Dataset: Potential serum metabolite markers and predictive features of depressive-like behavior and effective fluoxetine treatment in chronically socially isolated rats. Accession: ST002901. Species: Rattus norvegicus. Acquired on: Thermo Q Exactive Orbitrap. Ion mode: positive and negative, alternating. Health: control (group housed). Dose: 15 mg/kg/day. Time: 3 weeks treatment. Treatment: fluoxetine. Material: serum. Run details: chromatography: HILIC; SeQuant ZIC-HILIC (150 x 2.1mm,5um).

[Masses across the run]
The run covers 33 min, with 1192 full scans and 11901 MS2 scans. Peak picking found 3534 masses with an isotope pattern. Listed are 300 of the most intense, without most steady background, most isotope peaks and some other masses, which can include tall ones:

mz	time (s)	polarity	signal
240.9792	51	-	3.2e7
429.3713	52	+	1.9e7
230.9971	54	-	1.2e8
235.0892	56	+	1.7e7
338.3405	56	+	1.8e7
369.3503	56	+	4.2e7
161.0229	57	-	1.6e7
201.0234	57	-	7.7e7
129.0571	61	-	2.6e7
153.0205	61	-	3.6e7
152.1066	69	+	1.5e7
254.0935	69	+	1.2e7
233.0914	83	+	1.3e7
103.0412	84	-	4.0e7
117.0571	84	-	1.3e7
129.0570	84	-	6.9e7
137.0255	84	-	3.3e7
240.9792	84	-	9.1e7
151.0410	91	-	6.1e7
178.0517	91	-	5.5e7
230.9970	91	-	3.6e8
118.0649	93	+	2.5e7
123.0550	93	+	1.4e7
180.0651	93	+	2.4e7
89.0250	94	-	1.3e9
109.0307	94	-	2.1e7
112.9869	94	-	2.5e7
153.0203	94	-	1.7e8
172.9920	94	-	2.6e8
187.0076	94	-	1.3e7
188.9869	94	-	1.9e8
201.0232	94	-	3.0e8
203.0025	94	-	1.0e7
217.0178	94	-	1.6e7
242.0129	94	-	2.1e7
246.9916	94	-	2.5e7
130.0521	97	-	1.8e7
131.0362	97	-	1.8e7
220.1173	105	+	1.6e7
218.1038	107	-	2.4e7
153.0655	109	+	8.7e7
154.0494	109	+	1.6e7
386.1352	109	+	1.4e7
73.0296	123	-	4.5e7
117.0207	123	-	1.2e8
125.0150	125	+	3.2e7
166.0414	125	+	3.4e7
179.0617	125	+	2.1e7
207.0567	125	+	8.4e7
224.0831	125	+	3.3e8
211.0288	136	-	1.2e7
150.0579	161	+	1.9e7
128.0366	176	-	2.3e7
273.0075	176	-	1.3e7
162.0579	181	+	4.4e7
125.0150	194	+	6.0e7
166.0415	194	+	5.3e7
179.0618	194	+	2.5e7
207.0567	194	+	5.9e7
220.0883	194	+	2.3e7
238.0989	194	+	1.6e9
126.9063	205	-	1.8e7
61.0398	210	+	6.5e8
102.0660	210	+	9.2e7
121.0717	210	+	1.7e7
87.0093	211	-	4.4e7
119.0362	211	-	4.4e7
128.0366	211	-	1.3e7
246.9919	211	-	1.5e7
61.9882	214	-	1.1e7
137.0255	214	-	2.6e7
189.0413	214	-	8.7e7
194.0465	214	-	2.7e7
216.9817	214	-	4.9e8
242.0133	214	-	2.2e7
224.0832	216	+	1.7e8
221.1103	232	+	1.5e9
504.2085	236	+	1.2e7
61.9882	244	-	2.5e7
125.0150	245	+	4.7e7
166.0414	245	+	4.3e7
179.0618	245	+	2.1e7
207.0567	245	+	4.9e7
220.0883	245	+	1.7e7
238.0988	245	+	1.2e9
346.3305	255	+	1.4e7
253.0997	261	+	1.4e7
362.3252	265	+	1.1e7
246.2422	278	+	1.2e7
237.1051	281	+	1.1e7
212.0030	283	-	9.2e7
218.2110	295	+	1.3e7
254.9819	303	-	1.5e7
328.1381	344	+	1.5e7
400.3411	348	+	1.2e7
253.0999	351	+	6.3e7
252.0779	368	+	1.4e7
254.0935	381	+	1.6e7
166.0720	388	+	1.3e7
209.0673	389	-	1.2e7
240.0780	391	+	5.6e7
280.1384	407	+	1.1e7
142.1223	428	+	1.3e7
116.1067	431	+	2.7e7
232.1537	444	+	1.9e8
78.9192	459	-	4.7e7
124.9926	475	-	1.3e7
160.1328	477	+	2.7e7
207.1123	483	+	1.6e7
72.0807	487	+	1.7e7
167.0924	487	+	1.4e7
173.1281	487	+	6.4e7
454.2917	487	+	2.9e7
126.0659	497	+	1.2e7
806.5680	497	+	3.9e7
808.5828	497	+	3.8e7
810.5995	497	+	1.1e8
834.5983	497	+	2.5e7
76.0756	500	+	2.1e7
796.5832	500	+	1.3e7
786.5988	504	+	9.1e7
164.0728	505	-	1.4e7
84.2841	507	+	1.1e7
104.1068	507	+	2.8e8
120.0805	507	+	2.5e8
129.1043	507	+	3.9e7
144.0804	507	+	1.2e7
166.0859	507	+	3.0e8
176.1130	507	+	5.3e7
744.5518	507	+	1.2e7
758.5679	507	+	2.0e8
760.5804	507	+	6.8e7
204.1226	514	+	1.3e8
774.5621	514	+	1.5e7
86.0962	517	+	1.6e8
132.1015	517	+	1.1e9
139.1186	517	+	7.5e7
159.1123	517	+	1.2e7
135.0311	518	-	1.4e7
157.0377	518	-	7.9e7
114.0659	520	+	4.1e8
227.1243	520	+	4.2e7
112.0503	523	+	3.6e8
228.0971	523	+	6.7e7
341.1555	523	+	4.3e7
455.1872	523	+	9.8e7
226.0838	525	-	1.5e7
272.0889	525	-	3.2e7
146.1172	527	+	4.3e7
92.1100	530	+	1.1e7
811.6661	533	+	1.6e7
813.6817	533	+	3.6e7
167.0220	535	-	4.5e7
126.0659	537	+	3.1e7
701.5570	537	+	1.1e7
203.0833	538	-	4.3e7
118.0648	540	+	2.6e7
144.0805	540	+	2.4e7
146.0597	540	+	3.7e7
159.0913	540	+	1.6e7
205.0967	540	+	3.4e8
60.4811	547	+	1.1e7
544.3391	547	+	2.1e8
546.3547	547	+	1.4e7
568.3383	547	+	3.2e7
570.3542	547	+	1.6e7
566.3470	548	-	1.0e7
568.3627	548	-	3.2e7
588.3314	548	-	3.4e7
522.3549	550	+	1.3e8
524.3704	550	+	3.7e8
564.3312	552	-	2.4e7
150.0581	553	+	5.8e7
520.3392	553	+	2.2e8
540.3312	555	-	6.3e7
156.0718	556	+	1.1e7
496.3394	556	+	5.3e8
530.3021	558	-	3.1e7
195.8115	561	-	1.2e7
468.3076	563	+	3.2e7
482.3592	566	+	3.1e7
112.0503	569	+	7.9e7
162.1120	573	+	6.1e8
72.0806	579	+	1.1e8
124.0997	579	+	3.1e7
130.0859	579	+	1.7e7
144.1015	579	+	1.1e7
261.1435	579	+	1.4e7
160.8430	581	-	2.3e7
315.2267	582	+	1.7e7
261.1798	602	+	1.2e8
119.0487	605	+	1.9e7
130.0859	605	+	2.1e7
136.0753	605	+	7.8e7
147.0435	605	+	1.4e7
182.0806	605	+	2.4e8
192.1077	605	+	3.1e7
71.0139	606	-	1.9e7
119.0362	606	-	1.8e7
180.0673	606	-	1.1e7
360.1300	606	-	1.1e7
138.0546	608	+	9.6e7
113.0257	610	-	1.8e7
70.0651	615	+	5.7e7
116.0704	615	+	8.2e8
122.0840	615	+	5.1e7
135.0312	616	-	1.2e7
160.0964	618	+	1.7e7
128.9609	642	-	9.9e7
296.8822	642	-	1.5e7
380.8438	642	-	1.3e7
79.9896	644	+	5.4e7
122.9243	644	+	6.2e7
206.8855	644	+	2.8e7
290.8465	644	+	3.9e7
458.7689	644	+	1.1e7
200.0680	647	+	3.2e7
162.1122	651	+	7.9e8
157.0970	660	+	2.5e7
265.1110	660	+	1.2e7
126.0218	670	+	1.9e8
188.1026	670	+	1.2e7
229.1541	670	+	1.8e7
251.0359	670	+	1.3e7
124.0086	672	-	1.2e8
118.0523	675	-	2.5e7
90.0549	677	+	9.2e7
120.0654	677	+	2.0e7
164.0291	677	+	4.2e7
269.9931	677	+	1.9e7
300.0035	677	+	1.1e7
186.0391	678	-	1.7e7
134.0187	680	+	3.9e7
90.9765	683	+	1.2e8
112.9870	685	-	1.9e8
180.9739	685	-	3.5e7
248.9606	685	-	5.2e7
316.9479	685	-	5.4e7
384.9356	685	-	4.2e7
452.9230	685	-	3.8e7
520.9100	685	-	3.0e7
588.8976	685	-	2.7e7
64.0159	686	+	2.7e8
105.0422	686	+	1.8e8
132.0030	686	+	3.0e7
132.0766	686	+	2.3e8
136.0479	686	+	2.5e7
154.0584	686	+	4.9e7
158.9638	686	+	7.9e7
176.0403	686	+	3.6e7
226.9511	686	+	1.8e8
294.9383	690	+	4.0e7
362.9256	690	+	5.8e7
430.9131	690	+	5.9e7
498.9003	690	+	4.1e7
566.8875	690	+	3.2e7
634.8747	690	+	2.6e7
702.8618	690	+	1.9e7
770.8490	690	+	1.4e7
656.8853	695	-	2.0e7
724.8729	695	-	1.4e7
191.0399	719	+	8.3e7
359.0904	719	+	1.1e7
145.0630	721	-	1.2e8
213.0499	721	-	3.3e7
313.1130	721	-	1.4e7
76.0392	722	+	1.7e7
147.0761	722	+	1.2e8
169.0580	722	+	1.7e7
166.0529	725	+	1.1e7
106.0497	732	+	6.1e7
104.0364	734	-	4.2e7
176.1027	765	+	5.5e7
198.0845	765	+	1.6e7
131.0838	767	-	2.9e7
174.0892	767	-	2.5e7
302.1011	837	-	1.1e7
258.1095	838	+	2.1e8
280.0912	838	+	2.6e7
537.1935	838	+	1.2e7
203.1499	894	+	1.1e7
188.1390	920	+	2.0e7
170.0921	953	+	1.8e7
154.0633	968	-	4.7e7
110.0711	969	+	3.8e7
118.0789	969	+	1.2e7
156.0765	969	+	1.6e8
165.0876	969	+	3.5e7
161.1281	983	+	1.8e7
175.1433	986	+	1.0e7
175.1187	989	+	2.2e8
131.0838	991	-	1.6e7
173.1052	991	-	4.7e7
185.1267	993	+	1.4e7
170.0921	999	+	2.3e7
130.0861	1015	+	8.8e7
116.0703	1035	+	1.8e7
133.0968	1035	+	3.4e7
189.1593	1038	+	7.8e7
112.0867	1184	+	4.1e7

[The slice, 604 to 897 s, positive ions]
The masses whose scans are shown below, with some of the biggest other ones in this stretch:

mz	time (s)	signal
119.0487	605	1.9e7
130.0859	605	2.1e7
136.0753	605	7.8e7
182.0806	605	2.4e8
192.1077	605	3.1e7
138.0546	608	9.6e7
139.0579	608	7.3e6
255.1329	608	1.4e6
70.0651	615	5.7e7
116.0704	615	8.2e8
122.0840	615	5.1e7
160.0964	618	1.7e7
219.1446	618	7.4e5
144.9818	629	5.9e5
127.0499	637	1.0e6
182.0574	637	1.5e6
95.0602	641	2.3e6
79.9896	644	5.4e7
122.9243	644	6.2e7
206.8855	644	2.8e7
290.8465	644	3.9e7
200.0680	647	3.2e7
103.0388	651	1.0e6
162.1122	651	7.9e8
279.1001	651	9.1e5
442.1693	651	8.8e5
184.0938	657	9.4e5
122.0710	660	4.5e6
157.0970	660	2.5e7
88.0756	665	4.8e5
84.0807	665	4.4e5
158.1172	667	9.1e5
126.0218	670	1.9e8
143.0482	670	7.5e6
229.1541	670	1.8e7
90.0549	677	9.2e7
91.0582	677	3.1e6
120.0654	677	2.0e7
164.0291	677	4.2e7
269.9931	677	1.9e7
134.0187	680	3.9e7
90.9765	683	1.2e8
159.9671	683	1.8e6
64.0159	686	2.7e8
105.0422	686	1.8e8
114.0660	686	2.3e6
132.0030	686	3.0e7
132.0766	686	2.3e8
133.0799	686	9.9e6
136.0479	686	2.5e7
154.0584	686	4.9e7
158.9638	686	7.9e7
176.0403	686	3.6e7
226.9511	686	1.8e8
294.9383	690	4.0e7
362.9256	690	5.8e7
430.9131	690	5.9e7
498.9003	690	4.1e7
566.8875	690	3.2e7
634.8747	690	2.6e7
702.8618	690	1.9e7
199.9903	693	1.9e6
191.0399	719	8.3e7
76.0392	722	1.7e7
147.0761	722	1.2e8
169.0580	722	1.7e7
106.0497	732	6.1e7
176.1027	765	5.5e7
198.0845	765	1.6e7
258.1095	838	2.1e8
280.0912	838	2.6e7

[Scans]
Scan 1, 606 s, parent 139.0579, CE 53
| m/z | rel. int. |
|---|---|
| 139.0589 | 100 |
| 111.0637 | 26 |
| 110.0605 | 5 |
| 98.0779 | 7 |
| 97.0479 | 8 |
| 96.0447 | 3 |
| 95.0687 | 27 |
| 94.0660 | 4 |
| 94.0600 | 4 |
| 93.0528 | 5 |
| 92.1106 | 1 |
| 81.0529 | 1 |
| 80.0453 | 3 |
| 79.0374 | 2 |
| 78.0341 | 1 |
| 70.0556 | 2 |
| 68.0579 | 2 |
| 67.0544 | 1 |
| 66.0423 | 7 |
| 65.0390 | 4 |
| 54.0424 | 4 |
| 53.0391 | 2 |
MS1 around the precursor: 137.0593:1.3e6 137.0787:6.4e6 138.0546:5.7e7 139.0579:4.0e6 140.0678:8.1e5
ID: The ion is C7H8NO2+. What was isolated is the M+1 isotope of that ion.

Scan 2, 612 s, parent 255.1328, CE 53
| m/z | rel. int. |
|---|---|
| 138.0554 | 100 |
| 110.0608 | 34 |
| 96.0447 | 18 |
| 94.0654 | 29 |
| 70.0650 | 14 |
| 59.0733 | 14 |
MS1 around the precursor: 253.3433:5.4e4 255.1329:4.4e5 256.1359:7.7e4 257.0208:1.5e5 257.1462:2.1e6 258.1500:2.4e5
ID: Formula candidates: C12H19N2O4+ 0.56. Under C12H19N2O4+: assigned ions: 138.0554 C7H8NO2+, 110.0608 C6H8NO+, 96.0447 C5H6NO+, 94.0654 C6H8N+, 70.0650 C4H8N+.

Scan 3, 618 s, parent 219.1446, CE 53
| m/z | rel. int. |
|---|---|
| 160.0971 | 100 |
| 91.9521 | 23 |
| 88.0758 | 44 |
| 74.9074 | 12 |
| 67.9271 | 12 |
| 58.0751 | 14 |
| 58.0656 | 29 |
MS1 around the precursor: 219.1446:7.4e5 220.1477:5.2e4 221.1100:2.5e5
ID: Formula candidates: C8H19N4O3+ 0.67. The first would be C8H18N4O3 as [M+H]+. Under C8H19N4O3+: peaks explained: 160.0971 C7H14NO3+, 88.0758 C4H10NO+, 58.0656 C3H8N+.

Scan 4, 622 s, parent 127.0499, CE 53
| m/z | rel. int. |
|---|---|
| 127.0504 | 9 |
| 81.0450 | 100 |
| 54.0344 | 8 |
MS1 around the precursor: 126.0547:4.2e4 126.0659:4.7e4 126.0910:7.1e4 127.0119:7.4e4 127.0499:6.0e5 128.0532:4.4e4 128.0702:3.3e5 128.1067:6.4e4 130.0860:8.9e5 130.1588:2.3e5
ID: C5H7N2O2+; most likely C5H6N2O2 as [M+H]+. No structure assigned.
Possible structures for C5H6N2O2 [M+H]+ (probability):
- 4-imidazoleacetic acid, O=C(O)Cc1cnc[nH]1, p=0.41
- 2-(1H-imidazol-2-yl)acetic acid, O=C(O)Cc1ncc[nH]1, p=0.05
- not listed, p=0.54
Annotated peaks:
- 54.0344 = C3H4N+ (C2H3NO2 lost)
- 81.0450 = C4H5N2+ (CH2O2 lost)
- 127.0504 = C5H7N2O2+ precursor

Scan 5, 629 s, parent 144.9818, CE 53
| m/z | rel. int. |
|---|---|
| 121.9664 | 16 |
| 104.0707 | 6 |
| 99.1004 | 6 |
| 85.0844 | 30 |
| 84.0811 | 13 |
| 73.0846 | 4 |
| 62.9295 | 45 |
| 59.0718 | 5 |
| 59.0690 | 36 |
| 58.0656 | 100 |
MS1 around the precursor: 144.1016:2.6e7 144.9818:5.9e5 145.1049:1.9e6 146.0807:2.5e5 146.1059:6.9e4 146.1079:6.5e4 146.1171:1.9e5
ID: Not annotated. The spectrum may be mixed.

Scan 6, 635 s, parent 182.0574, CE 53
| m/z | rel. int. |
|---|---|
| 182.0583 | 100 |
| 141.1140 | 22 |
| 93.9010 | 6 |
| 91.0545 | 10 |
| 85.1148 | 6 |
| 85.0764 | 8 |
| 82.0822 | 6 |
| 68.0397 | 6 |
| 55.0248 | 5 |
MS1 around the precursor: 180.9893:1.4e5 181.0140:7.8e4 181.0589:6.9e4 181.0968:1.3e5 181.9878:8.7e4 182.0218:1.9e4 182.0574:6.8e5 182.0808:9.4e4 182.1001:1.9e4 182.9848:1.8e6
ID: The ion is C7H13KNO2+. This ion alone may not settle the call.

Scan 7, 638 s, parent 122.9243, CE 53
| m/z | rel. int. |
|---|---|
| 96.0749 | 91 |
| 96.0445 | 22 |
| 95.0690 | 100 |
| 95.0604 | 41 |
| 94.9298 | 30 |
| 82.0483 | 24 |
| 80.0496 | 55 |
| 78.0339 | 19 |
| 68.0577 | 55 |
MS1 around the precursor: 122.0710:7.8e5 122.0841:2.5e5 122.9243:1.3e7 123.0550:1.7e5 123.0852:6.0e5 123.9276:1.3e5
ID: Losses from the precursor: CO to 94.9298.

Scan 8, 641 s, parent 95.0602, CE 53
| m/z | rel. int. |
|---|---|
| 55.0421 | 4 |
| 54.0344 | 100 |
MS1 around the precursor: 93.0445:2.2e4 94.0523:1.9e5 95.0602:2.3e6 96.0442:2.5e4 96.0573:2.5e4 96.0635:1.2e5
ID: The ion is C5H7N2+.
Annotated peaks:
- 54.0344 = C3H4N+ (C2H3N lost)

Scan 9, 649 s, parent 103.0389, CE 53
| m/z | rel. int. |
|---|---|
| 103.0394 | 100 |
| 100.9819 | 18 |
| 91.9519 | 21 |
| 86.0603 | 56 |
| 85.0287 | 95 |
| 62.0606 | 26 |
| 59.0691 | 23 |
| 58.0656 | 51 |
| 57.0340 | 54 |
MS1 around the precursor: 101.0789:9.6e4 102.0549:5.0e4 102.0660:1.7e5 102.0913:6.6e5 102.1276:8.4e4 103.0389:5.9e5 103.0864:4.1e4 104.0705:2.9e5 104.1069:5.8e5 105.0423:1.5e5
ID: C4H7O3+; most likely C4H6O3 as [M+H]+. No structure assigned.

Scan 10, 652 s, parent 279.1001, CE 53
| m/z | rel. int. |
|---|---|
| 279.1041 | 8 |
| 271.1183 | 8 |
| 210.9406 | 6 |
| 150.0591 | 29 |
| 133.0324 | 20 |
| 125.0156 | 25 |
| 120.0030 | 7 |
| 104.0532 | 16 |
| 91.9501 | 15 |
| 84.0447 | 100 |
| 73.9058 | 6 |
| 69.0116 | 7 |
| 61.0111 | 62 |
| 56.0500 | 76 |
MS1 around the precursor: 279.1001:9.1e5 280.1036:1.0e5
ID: Likely gamma-Glutamylmethionine, CSCCC(NC(=O)CCC(N)C(=O)O)C(=O)O or a close isomer (C10H18N2O5S, [M+H]+). Class: Carboxylic acids and derivatives.
Possible structures for C10H18N2O5S [M+H]+ (probability):
- gamma-Glutamylmethionine, CSCCC(NC(=O)CCC(N)C(=O)O)C(=O)O, p=0.37
- not listed, p=0.63
Annotated peaks:
- 56.0500 = C3H6N+
- 61.0111 = C2H5S+
- 84.0447 = C4H6NO+ (C6H13NO4S lost)
- 104.0532 = C4H10NS+ (C6H9NO5 lost)
- 133.0324 = C5H9O2S+ (C5H10N2O3 lost)
- 150.0591 = C5H12NO2S+ (C5H7NO3 lost)
- 279.1041 = C10H19N2O5S+ precursor

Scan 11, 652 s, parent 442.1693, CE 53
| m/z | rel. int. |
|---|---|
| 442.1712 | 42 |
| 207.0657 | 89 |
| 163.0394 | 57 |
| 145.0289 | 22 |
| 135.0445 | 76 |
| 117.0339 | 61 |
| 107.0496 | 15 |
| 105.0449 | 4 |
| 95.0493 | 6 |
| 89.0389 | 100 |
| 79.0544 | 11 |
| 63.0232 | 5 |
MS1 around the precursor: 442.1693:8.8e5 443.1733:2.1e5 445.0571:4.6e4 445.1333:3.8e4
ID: C20H28NO10+; most likely C20H28NO10 as [M]+. No structure assigned.
Possible structures for C20H28NO10 [M]+ (probability):
- C[N+](C)(C)CCOC(=O)C=Cc1ccc(OC2OC(C(=O)O)C(O)C(O)C2O)c(O)c1 (in silico), p=0.14
- C[N+](C)(C)CCOC(=O)C=Cc1ccc(O)c(OC2OC(C(=O)O)C(O)C(O)C2O)c1 (in silico), p=0.06
- not listed, p=0.80
Annotated peaks:
- 63.0232 = C5H3+
- 79.0544 = C6H7+
- 89.0389 = C7H5+
- 95.0493 = C6H7O+
- 107.0496 = C7H7O+
- 117.0339 = C8H5O+
- 135.0445 = C8H7O2+
- 145.0289 = C9H5O2+
- 163.0394 = C9H7O3+
- 207.0657 = C11H11O4+
- 442.1712 = C20H28NO10+ precursor

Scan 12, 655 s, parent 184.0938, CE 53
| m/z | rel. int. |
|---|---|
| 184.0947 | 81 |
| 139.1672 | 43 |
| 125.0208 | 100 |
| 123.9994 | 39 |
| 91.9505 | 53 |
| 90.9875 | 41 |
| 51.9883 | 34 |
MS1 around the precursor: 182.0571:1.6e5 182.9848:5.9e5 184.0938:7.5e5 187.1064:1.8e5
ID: The ion is C7H15NNaO3+. This ion alone may not settle the call. Much of the strong signal is not assigned to this ion.

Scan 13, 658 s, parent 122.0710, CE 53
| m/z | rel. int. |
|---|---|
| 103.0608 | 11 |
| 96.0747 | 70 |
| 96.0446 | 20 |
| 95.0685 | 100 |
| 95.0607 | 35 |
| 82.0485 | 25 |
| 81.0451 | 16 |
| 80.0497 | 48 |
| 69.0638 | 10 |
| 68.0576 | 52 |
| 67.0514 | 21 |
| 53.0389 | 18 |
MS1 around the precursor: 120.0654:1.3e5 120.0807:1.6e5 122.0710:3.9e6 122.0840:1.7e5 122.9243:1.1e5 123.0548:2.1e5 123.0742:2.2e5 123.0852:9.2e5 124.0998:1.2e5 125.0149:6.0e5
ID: Tentative composition C6H8N3+. Possibly formed in the source. Much of the strong signal is not assigned to this ion.

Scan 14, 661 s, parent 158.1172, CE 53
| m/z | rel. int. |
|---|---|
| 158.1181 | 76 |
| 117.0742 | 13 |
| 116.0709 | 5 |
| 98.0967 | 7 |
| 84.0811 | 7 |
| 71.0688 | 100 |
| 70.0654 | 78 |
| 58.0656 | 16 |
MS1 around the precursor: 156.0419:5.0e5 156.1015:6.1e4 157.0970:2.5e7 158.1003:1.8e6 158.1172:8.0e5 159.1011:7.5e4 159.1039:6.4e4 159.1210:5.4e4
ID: C8H16NO2+; most likely C8H15NO2 as [M+H]+. No structure assigned. The spectrum may be mixed.

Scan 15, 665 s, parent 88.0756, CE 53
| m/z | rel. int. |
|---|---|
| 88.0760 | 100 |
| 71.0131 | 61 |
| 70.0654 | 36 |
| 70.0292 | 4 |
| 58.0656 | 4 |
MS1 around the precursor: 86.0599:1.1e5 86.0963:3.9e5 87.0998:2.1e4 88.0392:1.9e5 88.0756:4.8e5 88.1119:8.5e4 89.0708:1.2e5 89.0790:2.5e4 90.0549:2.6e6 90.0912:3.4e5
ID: C4H10NO+; most likely C4H9NO as [M+H]+. No structure assigned.

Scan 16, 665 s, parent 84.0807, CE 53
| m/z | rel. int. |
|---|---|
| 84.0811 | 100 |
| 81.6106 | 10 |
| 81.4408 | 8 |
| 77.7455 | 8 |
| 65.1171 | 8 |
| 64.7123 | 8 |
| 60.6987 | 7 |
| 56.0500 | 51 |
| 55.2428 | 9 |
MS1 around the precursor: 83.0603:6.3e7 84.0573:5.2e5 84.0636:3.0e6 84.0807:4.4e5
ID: The ion is C5H10N+. A better scan would help confirm this. The spectrum may be mixed.

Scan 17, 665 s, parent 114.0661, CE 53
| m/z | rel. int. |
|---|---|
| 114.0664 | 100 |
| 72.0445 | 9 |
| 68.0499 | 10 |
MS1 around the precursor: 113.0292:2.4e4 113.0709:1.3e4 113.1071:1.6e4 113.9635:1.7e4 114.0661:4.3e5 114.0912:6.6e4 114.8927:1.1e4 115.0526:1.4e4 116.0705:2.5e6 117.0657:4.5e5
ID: The ion is C4H8N3O+. A better scan would help confirm this.

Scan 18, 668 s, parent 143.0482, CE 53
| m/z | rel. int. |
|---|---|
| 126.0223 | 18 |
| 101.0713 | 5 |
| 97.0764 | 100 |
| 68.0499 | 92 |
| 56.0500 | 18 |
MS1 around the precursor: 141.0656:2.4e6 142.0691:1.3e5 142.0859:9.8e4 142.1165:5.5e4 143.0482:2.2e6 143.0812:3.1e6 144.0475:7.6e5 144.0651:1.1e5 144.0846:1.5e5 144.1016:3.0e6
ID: Tentative composition C2H11N2O3S+. Much of the strong signal is not assigned to this ion. The spectrum may be mixed.

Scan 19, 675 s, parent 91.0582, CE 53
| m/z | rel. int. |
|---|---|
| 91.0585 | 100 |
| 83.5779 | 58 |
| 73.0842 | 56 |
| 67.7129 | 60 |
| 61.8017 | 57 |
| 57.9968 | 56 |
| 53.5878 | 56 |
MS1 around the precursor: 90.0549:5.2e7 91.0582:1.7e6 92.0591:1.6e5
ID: Tentative composition C3H8NO2+. What was isolated is the M+1 isotope of that ion.

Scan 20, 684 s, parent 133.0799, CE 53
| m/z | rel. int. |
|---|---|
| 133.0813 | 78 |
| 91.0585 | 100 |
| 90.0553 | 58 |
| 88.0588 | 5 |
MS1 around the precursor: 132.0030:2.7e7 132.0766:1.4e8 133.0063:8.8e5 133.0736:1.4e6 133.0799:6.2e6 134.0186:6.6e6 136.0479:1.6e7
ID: The ion is C4H10N3O2+. What was isolated is the M+1 isotope of that ion.

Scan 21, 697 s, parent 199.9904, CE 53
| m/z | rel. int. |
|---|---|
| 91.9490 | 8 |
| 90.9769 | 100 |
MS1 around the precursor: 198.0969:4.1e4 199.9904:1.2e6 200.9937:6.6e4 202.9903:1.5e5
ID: Likely inorganic or metal-containing ion.

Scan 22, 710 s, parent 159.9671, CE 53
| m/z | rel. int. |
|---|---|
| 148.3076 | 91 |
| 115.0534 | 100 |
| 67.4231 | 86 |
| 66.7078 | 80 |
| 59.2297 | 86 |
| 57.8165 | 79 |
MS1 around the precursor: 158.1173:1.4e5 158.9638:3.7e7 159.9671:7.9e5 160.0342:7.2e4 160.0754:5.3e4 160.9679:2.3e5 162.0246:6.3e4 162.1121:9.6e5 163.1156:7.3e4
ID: Likely inorganic or metal-containing ion. A better scan would help confirm this.

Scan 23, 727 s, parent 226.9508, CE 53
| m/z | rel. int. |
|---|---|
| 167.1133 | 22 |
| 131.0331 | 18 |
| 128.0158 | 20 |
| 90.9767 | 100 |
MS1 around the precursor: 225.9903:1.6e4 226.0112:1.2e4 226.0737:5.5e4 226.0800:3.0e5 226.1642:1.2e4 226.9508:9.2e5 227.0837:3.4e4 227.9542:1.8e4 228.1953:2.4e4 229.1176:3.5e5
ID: Likely salt cluster ion. A better scan would help confirm this.

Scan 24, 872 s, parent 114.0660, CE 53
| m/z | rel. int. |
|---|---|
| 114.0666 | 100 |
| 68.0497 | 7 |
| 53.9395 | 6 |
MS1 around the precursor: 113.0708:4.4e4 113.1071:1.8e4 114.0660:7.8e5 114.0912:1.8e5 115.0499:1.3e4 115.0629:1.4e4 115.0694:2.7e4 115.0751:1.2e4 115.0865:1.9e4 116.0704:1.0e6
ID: The ion is C4H8N3O+. A better scan would help confirm this.

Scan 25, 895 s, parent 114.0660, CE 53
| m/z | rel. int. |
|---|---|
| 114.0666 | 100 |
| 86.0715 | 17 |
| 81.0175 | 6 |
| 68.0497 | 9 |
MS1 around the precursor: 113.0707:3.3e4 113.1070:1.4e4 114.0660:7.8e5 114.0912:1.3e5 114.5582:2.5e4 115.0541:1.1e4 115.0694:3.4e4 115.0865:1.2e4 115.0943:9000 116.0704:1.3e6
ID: C4H8N3O+; most likely C4H7N3O as [M+H]+. No structure assigned.
Possible structures for C4H7N3O [M+H]+ (probability):
- Creatinine, CN1CC(=O)NC1=N, p=0.27
- not listed, p=0.73
Annotated peaks:
- 86.0715 = C3H8N3+ (CO lost)
- 114.0666 = C4H8N3O+ precursor

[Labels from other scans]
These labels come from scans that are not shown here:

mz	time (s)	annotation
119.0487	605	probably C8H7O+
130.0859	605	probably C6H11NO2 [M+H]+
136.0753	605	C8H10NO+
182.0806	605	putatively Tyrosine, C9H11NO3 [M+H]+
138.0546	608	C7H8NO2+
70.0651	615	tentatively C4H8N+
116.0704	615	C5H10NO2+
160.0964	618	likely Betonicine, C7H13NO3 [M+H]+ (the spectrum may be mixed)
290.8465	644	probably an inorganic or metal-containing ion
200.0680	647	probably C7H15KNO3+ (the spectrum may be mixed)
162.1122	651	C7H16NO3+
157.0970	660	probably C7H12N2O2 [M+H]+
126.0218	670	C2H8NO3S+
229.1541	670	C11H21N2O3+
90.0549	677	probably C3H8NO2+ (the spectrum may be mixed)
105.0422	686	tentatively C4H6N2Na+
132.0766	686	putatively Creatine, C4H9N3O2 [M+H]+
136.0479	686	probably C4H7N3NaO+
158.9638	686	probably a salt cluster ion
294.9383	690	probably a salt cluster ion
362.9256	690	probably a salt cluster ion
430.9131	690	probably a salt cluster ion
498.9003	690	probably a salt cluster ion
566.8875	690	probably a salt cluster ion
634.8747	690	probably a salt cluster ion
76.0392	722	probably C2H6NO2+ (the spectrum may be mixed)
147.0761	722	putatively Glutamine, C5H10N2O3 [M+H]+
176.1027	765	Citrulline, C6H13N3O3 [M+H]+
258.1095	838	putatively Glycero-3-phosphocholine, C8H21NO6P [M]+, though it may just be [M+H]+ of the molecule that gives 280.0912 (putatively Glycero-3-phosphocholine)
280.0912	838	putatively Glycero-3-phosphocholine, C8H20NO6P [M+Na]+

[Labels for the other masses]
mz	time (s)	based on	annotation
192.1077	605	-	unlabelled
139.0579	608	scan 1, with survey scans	probably an isotope peak of 138.0546
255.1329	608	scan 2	unlabelled
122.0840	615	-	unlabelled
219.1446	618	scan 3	unlabelled
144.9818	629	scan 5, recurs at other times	unlabelled (perhaps background, or a peak's tail)
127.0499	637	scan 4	probably C5H6N2O2 [M+H]+
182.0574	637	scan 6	probably C7H13KNO2+
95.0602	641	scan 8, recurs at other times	C5H7N2+ (perhaps background, or a peak's tail)
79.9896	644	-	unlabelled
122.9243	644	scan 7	unlabelled
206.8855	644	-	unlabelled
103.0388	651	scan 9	probably C4H6O3 [M+H]+
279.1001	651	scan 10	likely gamma-Glutamylmethionine or an isomer, C10H18N2O5S [M+H]+
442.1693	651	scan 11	probably C20H28NO10 [M]+
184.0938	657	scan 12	probably C7H15NNaO3+ (the spectrum may be mixed)
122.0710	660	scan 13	tentatively C6H8N3+ (the spectrum may be mixed)
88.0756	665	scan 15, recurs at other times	probably C4H9NO [M+H]+ (perhaps background, or a peak's tail)
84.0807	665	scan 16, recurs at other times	probably C5H10N+ (the spectrum may be mixed) (perhaps background, or a peak's tail)
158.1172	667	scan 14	probably C8H15NO2 [M+H]+ (the spectrum may be mixed)
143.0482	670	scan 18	tentatively C2H11N2O3S+ (the spectrum may be mixed)
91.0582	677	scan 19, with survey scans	probably an isotope peak of 90.0549
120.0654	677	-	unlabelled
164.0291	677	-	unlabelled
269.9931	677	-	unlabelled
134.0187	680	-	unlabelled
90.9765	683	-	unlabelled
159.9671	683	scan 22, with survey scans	probably an isotope peak of 158.9638
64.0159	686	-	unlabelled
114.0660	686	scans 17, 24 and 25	probably C4H7N3O [M+H]+
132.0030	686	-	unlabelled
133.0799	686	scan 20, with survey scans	probably an isotope peak of 132.0766
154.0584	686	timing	probably [M+Na]+ of the molecule that gives 132.0766 (putatively Creatine)
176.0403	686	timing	probably [M+2Na-H]+ of the molecule that gives 132.0766 (putatively Creatine)
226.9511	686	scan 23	probably a salt cluster ion
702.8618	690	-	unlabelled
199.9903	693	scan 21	probably an inorganic or metal-containing ion
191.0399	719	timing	probably [M+2Na-H]+ of the molecule that gives 147.0761 (putatively Glutamine)
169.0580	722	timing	probably [M+Na]+ of the molecule that gives 147.0761 (putatively Glutamine)
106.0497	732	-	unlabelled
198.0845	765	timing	probably [M+Na]+ of the molecule that gives 176.1027 (Citrulline)

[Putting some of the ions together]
- At 686 s, 3 masses probably come from one molecule, putatively Creatine (C4H9N3O2): 132.0766 [M+H]+, 154.0584 [M+Na]+ and 176.0403 [M+2Na-H]+.
- At 722 s, 3 masses probably come from one molecule, putatively Glutamine (C5H10N2O3): 147.0761 [M+H]+, 169.0580 [M+Na]+ and 191.0399 [M+2Na-H]+.
- At 765 s, 2 masses probably come from one molecule, Citrulline (C6H13N3O3): 176.1027 [M+H]+ and 198.0845 [M+Na]+.